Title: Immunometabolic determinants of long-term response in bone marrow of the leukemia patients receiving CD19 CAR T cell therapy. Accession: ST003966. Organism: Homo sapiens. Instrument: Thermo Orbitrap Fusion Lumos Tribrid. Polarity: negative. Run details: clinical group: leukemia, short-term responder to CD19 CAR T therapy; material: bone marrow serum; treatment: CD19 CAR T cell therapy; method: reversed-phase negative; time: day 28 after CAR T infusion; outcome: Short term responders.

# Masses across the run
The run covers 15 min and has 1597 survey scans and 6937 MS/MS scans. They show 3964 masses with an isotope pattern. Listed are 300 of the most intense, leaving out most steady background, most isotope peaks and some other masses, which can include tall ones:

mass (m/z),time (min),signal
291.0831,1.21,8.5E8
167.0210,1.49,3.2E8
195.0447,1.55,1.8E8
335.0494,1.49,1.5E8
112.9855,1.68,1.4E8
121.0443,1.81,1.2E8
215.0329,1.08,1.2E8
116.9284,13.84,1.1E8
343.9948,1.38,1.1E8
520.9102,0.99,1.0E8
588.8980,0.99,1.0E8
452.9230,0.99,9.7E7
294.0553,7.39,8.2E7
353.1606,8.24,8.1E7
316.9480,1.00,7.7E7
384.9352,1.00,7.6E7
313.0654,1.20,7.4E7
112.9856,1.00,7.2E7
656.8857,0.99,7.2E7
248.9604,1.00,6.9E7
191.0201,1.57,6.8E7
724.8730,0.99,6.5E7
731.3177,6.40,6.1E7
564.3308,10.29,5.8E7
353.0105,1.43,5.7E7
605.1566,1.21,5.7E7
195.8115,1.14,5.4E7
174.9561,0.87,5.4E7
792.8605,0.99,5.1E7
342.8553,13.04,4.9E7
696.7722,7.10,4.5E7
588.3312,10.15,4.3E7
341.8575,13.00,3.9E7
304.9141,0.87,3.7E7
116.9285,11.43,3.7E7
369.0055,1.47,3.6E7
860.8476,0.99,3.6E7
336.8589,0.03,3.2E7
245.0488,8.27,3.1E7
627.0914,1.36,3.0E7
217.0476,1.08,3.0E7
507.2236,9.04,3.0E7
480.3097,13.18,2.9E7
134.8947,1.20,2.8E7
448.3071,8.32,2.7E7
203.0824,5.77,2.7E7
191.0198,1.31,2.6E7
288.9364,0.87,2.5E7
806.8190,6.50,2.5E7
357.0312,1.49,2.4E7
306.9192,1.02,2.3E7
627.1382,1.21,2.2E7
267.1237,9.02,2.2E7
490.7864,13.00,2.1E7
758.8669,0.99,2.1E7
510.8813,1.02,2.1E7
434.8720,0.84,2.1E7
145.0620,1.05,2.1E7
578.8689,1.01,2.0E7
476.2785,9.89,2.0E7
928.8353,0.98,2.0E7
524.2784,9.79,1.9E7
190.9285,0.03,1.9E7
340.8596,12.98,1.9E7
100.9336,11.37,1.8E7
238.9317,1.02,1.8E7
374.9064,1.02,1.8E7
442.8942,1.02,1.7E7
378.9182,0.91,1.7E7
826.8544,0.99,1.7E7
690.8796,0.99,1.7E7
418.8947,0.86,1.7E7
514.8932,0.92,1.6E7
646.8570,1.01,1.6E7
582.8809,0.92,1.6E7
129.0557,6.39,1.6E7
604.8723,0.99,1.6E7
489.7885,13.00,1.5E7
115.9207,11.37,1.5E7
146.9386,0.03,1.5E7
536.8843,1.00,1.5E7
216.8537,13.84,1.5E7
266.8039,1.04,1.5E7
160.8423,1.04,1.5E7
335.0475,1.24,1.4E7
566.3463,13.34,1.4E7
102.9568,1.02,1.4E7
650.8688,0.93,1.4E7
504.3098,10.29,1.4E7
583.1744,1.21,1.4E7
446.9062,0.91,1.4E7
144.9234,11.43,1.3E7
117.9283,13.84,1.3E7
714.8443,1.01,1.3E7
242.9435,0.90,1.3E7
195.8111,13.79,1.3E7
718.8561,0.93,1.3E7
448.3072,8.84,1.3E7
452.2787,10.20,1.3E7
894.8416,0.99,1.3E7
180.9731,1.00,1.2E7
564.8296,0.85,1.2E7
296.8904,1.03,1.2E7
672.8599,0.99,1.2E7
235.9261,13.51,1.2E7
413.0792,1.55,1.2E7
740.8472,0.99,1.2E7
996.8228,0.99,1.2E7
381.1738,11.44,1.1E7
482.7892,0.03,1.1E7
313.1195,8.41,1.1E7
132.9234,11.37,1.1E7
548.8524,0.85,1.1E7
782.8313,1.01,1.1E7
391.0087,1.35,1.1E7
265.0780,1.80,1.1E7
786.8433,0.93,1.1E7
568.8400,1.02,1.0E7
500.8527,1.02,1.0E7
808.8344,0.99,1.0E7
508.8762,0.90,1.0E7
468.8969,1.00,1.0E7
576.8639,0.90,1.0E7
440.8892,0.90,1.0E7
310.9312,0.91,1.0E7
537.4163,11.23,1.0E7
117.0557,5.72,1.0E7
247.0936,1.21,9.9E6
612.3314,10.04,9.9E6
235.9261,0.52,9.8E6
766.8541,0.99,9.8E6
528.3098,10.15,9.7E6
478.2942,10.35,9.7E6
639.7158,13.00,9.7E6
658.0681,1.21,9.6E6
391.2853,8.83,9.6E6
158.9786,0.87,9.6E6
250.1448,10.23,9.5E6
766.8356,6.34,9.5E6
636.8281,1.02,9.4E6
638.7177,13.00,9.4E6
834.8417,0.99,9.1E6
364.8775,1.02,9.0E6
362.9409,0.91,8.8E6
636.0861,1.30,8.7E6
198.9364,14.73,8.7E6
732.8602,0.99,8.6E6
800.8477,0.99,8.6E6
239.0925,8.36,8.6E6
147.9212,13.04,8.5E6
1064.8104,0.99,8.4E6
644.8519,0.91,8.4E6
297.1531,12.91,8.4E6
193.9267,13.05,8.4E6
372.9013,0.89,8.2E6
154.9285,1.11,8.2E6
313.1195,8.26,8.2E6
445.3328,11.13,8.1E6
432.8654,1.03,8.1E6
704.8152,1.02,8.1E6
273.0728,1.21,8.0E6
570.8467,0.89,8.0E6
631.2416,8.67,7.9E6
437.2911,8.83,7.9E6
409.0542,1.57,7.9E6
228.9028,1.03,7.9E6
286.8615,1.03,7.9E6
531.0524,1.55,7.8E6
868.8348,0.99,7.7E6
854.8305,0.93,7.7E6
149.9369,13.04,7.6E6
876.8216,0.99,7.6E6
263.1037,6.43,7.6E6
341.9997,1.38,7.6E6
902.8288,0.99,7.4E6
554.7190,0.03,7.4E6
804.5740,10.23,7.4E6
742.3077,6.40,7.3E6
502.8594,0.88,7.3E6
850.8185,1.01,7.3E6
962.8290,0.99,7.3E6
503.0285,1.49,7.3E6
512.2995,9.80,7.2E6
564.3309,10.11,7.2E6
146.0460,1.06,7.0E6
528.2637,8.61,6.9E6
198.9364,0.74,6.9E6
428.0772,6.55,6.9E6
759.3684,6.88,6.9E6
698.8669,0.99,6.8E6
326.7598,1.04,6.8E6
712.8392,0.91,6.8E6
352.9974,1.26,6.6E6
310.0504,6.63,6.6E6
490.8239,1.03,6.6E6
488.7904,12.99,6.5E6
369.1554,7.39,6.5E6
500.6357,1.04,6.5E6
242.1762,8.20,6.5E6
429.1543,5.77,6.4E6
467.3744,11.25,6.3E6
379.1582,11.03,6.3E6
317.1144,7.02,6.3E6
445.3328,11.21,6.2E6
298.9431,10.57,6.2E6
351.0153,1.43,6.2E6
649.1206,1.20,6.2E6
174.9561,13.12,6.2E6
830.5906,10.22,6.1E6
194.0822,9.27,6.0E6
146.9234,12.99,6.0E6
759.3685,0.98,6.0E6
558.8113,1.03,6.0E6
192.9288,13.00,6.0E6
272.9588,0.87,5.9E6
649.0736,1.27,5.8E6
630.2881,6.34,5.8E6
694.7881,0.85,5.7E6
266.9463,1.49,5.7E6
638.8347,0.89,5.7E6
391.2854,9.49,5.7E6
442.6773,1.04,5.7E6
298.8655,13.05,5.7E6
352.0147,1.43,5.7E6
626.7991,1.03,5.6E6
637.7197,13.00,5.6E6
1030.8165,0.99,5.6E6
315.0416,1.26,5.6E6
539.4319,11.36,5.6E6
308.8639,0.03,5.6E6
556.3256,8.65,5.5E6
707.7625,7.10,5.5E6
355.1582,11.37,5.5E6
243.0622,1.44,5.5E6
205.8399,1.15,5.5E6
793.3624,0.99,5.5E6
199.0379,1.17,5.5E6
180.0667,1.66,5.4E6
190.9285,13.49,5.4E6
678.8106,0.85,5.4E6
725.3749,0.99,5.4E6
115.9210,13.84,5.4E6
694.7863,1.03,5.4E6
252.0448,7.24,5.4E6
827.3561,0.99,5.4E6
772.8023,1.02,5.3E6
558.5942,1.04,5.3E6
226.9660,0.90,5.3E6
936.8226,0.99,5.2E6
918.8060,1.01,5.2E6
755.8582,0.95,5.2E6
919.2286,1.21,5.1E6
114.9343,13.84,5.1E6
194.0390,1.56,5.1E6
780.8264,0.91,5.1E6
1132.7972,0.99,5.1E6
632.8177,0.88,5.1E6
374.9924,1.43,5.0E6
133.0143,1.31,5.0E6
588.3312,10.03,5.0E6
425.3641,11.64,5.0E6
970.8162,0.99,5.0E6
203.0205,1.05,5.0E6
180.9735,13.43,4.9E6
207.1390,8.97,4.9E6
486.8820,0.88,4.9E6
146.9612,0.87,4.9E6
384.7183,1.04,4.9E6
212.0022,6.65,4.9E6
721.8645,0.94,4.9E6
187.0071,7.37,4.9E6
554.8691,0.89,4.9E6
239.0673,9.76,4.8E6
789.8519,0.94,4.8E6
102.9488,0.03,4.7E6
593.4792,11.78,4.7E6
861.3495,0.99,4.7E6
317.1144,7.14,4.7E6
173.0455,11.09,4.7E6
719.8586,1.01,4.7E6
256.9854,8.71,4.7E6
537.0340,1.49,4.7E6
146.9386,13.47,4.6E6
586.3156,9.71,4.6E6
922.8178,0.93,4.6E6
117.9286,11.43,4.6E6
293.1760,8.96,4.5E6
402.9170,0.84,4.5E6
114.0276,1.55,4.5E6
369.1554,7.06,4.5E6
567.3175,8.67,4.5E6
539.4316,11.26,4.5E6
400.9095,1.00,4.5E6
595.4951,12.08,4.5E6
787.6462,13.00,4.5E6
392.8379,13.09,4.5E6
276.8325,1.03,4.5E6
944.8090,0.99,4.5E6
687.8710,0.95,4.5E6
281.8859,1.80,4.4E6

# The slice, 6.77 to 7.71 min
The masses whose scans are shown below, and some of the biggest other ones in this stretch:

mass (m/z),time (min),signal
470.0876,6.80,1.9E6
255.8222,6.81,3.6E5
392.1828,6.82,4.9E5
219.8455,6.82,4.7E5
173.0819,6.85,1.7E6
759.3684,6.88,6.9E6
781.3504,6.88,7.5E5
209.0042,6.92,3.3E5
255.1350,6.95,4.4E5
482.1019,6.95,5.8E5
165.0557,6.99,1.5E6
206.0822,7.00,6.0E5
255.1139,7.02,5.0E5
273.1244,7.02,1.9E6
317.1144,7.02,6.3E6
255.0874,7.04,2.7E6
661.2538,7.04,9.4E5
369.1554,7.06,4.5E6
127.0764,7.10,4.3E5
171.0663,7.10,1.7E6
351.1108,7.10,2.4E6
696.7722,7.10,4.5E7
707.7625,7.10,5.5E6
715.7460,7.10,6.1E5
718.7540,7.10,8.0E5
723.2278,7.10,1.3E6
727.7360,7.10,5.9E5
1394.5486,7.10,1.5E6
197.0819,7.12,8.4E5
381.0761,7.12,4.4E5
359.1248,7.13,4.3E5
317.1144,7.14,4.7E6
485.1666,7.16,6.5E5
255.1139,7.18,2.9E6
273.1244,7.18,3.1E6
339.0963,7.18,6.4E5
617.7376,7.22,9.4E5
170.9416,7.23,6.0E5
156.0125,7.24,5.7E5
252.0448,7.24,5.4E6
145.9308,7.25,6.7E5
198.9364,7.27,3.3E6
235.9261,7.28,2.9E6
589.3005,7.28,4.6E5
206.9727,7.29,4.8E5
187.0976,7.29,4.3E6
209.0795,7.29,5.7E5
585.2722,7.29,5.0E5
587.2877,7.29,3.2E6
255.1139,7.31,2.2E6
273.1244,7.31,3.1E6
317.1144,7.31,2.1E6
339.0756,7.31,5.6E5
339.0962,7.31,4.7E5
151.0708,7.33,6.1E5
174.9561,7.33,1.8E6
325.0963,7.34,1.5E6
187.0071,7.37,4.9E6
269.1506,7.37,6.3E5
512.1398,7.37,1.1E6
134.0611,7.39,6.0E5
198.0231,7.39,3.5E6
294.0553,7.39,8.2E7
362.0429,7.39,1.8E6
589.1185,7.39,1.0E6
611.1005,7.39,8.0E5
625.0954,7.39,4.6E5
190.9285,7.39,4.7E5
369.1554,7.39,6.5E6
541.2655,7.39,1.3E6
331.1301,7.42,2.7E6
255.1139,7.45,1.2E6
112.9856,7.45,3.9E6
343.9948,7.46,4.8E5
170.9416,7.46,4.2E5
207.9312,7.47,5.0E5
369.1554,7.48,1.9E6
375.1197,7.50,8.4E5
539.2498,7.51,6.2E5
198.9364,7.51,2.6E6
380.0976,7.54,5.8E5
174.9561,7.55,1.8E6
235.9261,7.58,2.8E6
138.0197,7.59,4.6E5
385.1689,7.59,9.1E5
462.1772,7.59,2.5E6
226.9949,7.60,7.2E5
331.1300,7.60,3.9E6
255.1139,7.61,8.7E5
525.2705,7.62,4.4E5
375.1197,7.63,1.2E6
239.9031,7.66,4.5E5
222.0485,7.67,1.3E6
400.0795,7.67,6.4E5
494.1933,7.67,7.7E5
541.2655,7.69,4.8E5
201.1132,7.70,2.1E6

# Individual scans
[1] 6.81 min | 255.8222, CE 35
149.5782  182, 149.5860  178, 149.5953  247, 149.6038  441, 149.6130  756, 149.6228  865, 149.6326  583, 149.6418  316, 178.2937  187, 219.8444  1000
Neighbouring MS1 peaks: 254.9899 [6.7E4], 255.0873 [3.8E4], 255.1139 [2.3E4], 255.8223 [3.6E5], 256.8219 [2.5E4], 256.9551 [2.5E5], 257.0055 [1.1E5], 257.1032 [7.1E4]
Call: Reads as inorganic or metal-containing ion. This scan alone may not settle the call. Confidence 0.78.

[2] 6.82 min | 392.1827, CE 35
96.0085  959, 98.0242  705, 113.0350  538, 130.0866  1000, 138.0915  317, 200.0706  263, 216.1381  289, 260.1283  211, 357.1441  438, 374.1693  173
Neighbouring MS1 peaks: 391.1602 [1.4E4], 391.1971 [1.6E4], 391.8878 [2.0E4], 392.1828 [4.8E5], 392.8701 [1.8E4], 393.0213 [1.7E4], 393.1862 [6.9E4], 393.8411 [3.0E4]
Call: [M-H]- of C19H27N3O6; a weak lead is Asp-Phe-Ile, CCC(C)C(NC(=O)C(Cc1ccccc1)NC(=O)C(N)CC(=O)O)C(=O)O or something close to it. Confidence 0.52. Likely class: Polypeptides.
Peak formulas, by exact mass:
96.0085 C4H2NO2-
98.0242 C4H4NO2-
113.0350 C4H5N2O2-
130.0866 C6H12NO2-
138.0915 C8H12NO-
200.0706 C12H10NO2-
216.1381 C14H18NO-
260.1283 C15H18NO3-
357.1441 C19H21N2O5-
374.1693 C19H24N3O5-

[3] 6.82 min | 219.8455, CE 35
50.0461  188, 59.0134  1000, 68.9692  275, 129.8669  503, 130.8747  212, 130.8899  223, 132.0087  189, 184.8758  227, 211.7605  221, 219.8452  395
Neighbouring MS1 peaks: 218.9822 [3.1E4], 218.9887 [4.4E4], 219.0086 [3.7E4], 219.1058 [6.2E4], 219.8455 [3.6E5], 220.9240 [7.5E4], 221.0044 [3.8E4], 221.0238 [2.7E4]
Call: Reads as inorganic or metal-containing ion. Confidence 0.65.

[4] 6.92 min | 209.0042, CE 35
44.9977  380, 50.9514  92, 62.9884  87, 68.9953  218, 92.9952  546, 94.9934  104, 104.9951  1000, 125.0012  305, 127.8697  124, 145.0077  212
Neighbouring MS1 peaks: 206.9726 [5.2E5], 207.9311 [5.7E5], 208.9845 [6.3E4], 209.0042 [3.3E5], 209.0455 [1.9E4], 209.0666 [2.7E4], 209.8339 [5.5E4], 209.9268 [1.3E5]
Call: Composition C5H3F6O2-; not identified further. Confidence 0.98.
Peak formulas, by exact mass:
44.9977 CHO2-
62.9884 CFO2-
68.9953 CF3-
92.9952 C3F3-
104.9951 C4F3-
125.0012 C4HF4-
145.0077 C4H2F5-

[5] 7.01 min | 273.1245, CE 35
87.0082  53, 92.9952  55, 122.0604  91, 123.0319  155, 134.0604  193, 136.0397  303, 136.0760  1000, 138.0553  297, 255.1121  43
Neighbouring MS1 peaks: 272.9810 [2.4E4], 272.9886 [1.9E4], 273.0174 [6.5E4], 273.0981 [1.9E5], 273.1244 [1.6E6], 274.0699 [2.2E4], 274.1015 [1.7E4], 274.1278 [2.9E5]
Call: Composition C15H17N2O3-; not identified further. Confidence 0.98.
Peak formulas, by exact mass:
87.0082 C3H3O3-
122.0604 C7H8NO-
123.0319 C6H5NO2-•
134.0604 C8H8NO-
136.0397 C7H6NO2-
136.0760 C8H10NO-
138.0553 C7H8NO2-
255.1121 C15H15N2O2-

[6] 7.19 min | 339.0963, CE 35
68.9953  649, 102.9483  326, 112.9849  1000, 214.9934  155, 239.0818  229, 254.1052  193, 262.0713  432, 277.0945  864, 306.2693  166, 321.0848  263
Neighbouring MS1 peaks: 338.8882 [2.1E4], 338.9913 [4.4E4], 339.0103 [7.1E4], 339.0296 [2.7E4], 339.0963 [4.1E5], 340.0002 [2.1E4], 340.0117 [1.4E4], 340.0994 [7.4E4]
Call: Ion C16H16N2NaO5-, likely [M+Na-2H]- of C16H18N2O5; structure open. This ion alone may not settle the call. Confidence 0.90.
Peak formulas, by exact mass:
68.9953 CH2NaO2-
112.9849 C2H2NaO4-
239.0818 C14H11N2O2-
254.1052 C15H14N2O2-•
262.0713 C13H12NO5-
277.0945 C15H14N2NaO2-
321.0848 C16H14N2NaO4-

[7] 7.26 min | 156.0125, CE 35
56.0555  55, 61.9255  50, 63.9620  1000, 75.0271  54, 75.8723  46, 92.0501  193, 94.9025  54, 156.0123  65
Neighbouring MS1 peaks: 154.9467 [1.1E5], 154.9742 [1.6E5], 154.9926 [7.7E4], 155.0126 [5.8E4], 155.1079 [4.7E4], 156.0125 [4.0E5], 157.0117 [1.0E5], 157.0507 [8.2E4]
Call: Tentatively Benzenesulfonamide, NS(=O)(=O)c1ccccc1 (C6H7NO2S, [M-H]-). Confidence 0.66. Likely class: Benzene and substituted derivatives.
Chance of each structure for C6H7NO2S [M-H]-:
Benzenesulfonamide, NS(=O)(=O)c1ccccc1, p=0.66
other, p=0.34
Peak formulas, by exact mass:
92.0501 C6H6N-
156.0123 precursor

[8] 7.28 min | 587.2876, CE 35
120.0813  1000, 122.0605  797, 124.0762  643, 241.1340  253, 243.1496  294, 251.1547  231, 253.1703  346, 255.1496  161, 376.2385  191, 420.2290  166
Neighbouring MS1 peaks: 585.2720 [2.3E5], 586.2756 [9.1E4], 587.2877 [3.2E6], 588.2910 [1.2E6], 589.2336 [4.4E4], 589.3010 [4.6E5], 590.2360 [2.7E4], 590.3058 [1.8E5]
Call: Ion C33H39N4O6-, likely [M-H]- of C33H40N4O6; structure open. Confidence 0.98. Likely class: Tetrapyrroles and derivatives.
Peak formulas, by exact mass:
120.0813 C8H10N-
122.0605 C7H8NO-
124.0762 C7H10NO-
241.1340 C15H17N2O-
243.1496 C15H19N2O-
251.1547 C17H19N2-
253.1703 C17H21N2-
255.1496 C16H19N2O-
376.2385 C26H32O2-•

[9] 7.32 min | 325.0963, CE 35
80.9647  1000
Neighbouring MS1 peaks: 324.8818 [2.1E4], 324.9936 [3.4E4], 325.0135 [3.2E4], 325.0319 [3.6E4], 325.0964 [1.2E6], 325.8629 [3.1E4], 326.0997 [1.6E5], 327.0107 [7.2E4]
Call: Ion C12H21O8S-, likely [M-H]- of C12H22O8S; structure open. Confidence 1.00. Likely class: Fatty Acyls.
Peak formulas, by exact mass:
80.9647 HO3S-

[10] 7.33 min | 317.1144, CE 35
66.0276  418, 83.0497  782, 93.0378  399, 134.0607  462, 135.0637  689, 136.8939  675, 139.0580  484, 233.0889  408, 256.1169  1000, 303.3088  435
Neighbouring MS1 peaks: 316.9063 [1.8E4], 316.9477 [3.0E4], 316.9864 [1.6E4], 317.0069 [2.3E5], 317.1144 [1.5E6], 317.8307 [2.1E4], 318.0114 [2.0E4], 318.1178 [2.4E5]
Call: Composition C16H17N2O5-; not identified further. This scan alone may not settle the call. Much of the strong signal is not assigned to this ion.

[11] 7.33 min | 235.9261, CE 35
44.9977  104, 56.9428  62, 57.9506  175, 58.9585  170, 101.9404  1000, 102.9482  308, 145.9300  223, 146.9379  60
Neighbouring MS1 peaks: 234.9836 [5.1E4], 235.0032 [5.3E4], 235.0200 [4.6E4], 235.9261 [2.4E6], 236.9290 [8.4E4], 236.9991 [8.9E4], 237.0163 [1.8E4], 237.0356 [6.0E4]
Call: Reads as inorganic or metal-containing ion. Confidence 0.80.

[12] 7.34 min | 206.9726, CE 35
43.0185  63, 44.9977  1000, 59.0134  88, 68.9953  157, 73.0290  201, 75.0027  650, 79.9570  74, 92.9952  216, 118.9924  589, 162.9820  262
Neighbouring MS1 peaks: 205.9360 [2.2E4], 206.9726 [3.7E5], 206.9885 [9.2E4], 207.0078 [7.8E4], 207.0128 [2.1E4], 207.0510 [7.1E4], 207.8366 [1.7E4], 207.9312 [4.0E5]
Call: Losses from the precursor: CO2 to 162.9820.

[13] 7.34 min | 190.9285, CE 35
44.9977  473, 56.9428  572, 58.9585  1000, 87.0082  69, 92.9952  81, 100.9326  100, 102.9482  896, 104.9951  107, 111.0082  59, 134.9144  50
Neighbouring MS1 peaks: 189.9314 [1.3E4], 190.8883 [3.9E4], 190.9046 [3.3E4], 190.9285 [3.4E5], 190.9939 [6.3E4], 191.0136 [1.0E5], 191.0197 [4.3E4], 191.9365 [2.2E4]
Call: Reads as inorganic or metal-containing ion. Confidence 0.80.

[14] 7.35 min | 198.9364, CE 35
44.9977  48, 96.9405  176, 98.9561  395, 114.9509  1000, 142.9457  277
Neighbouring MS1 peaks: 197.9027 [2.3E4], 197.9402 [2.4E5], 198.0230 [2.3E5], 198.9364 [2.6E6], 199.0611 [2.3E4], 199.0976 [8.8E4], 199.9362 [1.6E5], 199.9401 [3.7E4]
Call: Reads as inorganic or metal-containing ion. Confidence 0.80.

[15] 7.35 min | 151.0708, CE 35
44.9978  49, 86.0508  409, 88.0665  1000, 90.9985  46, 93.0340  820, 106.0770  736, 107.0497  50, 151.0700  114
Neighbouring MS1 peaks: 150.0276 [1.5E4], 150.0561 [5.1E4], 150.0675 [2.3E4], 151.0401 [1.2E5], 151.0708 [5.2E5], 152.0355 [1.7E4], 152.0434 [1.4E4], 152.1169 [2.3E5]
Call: No annotation.

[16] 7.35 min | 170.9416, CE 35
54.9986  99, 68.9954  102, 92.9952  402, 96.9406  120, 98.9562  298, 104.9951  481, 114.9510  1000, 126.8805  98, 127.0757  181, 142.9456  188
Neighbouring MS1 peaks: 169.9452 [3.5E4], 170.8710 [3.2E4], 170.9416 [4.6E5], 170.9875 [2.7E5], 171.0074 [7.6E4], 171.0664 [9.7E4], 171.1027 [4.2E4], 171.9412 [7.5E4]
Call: No annotation. The spectrum may be mixed.

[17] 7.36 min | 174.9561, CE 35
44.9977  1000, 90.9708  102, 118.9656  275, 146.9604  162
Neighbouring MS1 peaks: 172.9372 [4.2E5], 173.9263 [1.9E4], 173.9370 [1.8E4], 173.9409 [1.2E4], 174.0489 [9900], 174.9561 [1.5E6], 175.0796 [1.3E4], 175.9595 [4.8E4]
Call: Reads as inorganic or metal-containing ion. Confidence 0.80.

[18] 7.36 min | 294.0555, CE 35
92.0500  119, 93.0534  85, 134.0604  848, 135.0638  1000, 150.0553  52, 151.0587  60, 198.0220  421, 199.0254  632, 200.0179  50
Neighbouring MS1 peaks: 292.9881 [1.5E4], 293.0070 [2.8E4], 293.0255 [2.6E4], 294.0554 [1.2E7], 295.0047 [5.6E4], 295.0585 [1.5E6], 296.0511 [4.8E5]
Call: Composition C12H12N3O4S-; not identified further.

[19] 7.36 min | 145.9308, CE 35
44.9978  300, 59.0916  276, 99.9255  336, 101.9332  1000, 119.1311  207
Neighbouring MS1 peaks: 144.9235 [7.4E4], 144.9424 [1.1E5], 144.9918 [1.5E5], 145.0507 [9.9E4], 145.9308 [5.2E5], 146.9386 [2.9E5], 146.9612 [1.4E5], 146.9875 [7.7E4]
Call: Reads as inorganic or metal-containing ion. This scan alone may not settle the call. Confidence 0.78.

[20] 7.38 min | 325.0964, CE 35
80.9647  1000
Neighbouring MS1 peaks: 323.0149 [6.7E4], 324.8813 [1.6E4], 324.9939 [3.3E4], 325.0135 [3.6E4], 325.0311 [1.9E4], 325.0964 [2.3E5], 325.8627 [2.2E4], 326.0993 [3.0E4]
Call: Ion formula probably C12H21O8S-. Confidence 0.51.
Peak formulas, by exact mass:
80.9647 HO3S-

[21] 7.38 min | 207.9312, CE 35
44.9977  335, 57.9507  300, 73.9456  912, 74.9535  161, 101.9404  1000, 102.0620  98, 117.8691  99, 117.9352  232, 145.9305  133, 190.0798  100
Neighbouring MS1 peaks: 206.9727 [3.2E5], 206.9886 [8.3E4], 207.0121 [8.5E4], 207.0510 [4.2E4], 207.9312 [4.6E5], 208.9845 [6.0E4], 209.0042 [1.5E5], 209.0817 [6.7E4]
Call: Reads as inorganic or metal-containing ion. Confidence 0.80.

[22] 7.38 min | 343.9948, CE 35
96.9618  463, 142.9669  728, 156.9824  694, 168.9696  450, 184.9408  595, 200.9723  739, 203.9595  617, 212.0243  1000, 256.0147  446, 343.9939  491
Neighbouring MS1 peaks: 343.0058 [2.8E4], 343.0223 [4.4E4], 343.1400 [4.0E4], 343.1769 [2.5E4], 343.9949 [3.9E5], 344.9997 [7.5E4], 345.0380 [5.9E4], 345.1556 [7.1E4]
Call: Reads as inorganic or metal-containing ion. Confidence 0.65.

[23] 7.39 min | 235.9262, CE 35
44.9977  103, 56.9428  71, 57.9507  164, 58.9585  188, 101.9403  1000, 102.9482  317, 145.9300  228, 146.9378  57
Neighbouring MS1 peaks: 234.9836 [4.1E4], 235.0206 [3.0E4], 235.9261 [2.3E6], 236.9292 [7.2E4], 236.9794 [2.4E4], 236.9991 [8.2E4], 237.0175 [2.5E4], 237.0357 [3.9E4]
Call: Reads as inorganic or metal-containing ion. Confidence 0.80.

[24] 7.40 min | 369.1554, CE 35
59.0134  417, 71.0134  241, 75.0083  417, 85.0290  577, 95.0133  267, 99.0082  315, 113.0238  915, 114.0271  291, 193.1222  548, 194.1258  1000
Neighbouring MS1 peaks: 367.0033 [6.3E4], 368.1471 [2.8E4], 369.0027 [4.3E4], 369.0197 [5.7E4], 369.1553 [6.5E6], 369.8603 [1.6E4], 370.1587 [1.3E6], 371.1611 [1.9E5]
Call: Ion C18H25O8-, likely [M-H]- of C18H26O8; structure open. Confidence 0.97.
Peak formulas, by exact mass:
59.0134 C2H3O2-
71.0134 C3H3O2-
75.0083 C2H3O3-
85.0290 C4H5O2-
95.0133 C5H3O2-
99.0082 C4H3O3-
113.0238 C5H5O3-
193.1222 C12H17O2-

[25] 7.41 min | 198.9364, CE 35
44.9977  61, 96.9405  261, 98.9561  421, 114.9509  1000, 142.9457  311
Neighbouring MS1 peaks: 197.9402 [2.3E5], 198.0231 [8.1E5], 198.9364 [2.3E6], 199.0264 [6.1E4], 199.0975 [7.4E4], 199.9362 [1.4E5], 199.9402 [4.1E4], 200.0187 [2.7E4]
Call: Reads as inorganic or metal-containing ion. Confidence 0.80.

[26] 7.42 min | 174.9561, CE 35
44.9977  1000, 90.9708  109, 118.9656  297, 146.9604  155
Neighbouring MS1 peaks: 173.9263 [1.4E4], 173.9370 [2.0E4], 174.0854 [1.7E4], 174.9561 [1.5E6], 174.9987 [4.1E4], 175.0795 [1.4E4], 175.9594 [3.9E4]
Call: Reads as inorganic or metal-containing ion. Confidence 0.80.

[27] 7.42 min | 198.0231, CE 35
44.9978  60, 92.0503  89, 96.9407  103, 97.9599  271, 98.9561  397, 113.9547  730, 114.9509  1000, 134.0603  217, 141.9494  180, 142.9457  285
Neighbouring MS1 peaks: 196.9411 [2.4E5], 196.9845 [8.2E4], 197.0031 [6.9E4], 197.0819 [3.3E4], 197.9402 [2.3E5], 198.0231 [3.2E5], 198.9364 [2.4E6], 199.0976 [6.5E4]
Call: Reads as inorganic or metal-containing ion. This scan alone may not settle the call. Confidence 0.78.

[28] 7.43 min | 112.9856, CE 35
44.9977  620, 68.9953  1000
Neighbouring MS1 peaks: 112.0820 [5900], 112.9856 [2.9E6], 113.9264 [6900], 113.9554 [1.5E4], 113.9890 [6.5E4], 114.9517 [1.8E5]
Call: Likely Trifluoroacetic acid, O=C(O)C(F)(F)F (C2HF3O2, [M-H]-). Confidence 0.81. Likely class: Carboxylic acids and derivatives.
Chance of each structure for C2HF3O2 [M-H]-:
Trifluoroacetic acid, O=C(O)C(F)(F)F, p=0.81
other, p=0.19
Peak formulas, by exact mass:
68.9953 CF3-

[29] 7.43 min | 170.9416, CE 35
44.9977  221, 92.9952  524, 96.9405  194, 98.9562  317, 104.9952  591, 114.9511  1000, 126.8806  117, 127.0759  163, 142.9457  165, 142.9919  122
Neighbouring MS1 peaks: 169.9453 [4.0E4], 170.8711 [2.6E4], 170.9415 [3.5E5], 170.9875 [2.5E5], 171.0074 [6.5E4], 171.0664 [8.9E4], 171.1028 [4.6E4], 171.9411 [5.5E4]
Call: Unknown. The spectrum may be mixed.

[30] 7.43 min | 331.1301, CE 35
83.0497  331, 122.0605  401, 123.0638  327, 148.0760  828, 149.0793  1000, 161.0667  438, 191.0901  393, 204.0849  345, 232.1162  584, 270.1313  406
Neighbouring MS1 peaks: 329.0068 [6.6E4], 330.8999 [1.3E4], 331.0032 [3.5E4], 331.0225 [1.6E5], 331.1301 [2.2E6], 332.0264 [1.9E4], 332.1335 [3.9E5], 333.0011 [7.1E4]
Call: Ion formula probably C17H19N2O5-. This scan alone may not settle the call. Much of the strong signal is not assigned to this ion.

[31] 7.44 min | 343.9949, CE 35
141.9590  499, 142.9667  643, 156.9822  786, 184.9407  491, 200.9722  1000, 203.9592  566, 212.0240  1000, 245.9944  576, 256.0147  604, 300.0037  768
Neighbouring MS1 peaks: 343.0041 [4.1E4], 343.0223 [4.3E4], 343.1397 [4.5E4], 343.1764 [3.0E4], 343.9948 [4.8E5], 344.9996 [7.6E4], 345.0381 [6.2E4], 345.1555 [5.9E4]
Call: Reads as inorganic or metal-containing ion. This scan alone may not settle the call. Confidence 0.78.

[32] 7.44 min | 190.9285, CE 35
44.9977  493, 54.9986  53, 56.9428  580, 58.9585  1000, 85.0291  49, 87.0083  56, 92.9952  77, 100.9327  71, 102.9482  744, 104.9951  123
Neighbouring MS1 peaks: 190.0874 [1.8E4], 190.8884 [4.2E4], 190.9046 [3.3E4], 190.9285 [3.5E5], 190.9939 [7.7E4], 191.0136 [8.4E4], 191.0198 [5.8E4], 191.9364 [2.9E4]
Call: Reads as inorganic or metal-containing ion. Confidence 0.80.

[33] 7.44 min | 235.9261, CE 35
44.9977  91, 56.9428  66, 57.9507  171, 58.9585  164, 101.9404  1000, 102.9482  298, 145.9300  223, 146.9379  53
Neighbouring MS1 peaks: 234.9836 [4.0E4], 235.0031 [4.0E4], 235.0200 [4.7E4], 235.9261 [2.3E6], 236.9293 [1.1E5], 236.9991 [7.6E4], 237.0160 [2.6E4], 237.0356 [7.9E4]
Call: Reads as inorganic or metal-containing ion. Confidence 0.80.

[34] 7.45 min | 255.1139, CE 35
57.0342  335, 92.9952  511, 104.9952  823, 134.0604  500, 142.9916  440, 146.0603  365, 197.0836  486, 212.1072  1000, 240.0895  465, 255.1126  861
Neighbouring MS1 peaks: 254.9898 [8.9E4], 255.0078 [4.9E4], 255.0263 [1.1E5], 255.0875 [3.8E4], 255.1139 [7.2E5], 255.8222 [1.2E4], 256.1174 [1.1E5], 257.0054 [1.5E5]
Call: Ion formula probably C15H15N2O2-. Confidence 0.51.
Peak formulas, by exact mass:
57.0342 C3H5O-
134.0604 C8H8NO-
146.0603 C9H8NO-
197.0836 C13H11NO-•
212.1072 C14H14NO-
240.0895 C14H12N2O2-•
255.1126 precursor

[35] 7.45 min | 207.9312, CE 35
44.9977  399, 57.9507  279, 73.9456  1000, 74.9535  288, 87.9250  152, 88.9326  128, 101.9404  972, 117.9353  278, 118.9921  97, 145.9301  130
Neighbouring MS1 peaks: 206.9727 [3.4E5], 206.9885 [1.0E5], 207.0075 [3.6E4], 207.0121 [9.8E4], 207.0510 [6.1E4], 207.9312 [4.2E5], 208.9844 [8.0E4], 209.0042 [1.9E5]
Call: Reads as inorganic or metal-containing ion. Confidence 0.80.

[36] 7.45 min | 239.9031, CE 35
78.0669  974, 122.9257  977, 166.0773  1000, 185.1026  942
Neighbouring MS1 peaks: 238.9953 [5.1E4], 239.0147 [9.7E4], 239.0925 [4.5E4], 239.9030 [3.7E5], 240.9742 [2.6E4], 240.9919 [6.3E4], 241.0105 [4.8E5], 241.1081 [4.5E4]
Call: Ion formula probably C6HCl3NO3-. This scan alone may not settle the call. Much of the strong signal is not assigned to this ion.

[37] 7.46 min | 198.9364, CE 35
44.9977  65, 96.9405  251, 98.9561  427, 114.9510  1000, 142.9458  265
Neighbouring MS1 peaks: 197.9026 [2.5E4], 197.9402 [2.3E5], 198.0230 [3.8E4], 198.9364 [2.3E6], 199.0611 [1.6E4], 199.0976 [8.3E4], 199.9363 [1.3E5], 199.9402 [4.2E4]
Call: Reads as inorganic or metal-containing ion. Confidence 0.80.

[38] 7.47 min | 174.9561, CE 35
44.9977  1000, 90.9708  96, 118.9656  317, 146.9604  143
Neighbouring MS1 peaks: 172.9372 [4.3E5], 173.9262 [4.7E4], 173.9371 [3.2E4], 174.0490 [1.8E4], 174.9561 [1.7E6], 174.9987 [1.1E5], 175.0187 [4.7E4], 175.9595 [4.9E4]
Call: Reads as inorganic or metal-containing ion. Confidence 0.80.

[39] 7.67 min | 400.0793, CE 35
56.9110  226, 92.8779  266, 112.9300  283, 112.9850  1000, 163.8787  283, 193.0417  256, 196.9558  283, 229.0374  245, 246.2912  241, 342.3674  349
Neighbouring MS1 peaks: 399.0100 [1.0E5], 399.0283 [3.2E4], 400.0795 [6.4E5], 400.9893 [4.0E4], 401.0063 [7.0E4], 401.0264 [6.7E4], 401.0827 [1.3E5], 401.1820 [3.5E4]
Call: Reads as inorganic or metal-containing ion. Confidence 0.65.

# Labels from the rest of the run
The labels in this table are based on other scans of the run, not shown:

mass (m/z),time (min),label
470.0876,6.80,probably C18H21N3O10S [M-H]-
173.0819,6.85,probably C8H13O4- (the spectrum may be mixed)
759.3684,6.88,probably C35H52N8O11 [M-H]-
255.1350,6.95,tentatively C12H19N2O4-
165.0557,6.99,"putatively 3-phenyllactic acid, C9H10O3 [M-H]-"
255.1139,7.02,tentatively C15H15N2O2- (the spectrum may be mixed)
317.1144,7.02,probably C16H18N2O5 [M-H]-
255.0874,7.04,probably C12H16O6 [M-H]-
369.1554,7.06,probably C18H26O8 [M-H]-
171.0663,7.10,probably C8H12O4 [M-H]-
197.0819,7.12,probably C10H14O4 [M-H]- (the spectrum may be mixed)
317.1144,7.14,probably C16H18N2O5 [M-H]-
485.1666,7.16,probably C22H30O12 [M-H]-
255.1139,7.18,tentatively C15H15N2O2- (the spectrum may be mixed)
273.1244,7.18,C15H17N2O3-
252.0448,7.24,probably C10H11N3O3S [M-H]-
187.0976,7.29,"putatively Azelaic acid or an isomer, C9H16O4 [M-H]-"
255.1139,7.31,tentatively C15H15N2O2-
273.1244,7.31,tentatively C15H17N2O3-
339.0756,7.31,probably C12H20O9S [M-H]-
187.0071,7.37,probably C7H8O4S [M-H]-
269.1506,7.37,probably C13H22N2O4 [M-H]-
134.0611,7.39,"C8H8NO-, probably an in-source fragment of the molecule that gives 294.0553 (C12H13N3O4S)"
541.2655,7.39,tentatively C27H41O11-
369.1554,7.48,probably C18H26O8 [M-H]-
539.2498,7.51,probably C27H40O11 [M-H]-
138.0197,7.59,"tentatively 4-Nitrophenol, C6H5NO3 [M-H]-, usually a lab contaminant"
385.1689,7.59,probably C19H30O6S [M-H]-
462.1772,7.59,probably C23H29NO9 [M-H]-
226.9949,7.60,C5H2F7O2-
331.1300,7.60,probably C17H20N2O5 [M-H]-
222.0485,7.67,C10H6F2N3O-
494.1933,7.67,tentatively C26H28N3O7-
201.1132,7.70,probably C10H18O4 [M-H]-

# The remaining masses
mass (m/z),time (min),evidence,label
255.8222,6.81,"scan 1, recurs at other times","probably an inorganic or metal-containing ion (perhaps background, or a peak's tail)"
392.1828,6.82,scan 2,"tentatively Asp-Phe-Ile or an isomer, C19H27N3O6 [M-H]-"
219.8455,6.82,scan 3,probably an inorganic or metal-containing ion
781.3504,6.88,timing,probably [M+Na-2H]- of the molecule that gives 759.3684 (C35H52N8O11)
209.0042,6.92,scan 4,C5H3F6O2-
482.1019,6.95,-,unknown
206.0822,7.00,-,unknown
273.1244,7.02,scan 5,C15H17N2O3-
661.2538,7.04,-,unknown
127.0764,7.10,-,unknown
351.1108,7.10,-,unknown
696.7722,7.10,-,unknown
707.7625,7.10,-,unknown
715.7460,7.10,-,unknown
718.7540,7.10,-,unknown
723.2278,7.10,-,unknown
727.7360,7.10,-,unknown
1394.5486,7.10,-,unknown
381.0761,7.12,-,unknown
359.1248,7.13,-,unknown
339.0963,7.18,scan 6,probably C16H18N2O5 [M+Na-2H]-
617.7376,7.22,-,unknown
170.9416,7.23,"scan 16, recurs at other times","unknown (perhaps background, or a peak's tail)"
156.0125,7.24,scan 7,"tentatively Benzenesulfonamide, C6H7NO2S [M-H]-"
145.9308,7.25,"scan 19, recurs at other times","probably an inorganic or metal-containing ion (perhaps background, or a peak's tail)"
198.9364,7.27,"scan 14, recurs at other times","probably an inorganic or metal-containing ion (perhaps background, or a peak's tail)"
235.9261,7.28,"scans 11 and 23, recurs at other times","probably an inorganic or metal-containing ion (perhaps background, or a peak's tail)"
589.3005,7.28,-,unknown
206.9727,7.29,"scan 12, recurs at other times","unknown (perhaps background, or a peak's tail)"
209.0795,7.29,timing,probably [M+Na-2H]- of the molecule that gives 187.0976 (putatively Azelaic acid or an isomer)
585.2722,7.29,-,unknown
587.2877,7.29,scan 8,probably C33H40N4O6 [M-H]-
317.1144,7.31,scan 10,probably C16H17N2O5- (the spectrum may be mixed)
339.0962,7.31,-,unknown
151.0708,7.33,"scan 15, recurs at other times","unknown (perhaps background, or a peak's tail)"
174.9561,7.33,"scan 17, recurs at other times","probably an inorganic or metal-containing ion (perhaps background, or a peak's tail)"
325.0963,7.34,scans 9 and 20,probably C12H22O8S [M-H]-
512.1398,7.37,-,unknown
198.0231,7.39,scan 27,probably an inorganic or metal-containing ion
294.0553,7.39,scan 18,"probably C12H12N3O4S-, which with 362.0429, 589.1185, 611.1005 and 134.0611 fits [M-H]- of C12H13N3O4S"
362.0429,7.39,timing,probably [M-H+HCOONa]- of the molecule that gives 294.0553 (C12H13N3O4S)
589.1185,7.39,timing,probably [2M-H]- of the molecule that gives 294.0553 (C12H13N3O4S)
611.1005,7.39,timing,probably [2M+Na-2H]- of the molecule that gives 294.0553 (C12H13N3O4S)
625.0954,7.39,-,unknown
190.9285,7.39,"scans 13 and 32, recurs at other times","probably an inorganic or metal-containing ion (perhaps background, or a peak's tail)"
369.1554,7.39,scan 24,probably C18H26O8 [M-H]-
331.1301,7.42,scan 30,tentatively C17H19N2O5- (the spectrum may be mixed)
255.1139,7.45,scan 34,tentatively C15H15N2O2-
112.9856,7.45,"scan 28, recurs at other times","likely Trifluoroacetic acid, C2HF3O2 [M-H]-, usually a lab contaminant (perhaps background, or a peak's tail)"
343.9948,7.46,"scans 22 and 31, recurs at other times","probably an inorganic or metal-containing ion (perhaps background, or a peak's tail)"
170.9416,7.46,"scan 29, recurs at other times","unknown (perhaps background, or a peak's tail)"
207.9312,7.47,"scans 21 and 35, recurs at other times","probably an inorganic or metal-containing ion (perhaps background, or a peak's tail)"
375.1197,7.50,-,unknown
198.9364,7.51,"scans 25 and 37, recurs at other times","probably an inorganic or metal-containing ion (perhaps background, or a peak's tail)"
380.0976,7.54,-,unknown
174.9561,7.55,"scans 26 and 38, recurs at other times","probably an inorganic or metal-containing ion (perhaps background, or a peak's tail)"
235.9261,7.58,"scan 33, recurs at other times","probably an inorganic or metal-containing ion (perhaps background, or a peak's tail)"
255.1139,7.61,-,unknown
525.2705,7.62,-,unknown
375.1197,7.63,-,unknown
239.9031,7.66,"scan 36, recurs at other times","tentatively C6HCl3NO3- (the spectrum may be mixed) (perhaps background, or a peak's tail)"
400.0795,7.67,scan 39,probably an inorganic or metal-containing ion
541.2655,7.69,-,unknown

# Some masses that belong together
- At 6.88 min, 2 masses probably come from one molecule, C35H52N8O11: 759.3684 [M-H]- and 781.3504 [M+Na-2H]-.
- At 7.29 min, 2 masses probably come from one molecule, putatively Azelaic acid or an isomer (C9H16O4): 187.0976 [M-H]- and 209.0795 [M+Na-2H]-.
- At 7.39 min, 5 masses probably come from one molecule, C12H13N3O4S: 294.0553 [M-H]-, 362.0429 [M-H+HCOONa]-, 589.1185 [2M-H]-, 611.1005 [2M+Na-2H]- and 134.0611 fragment.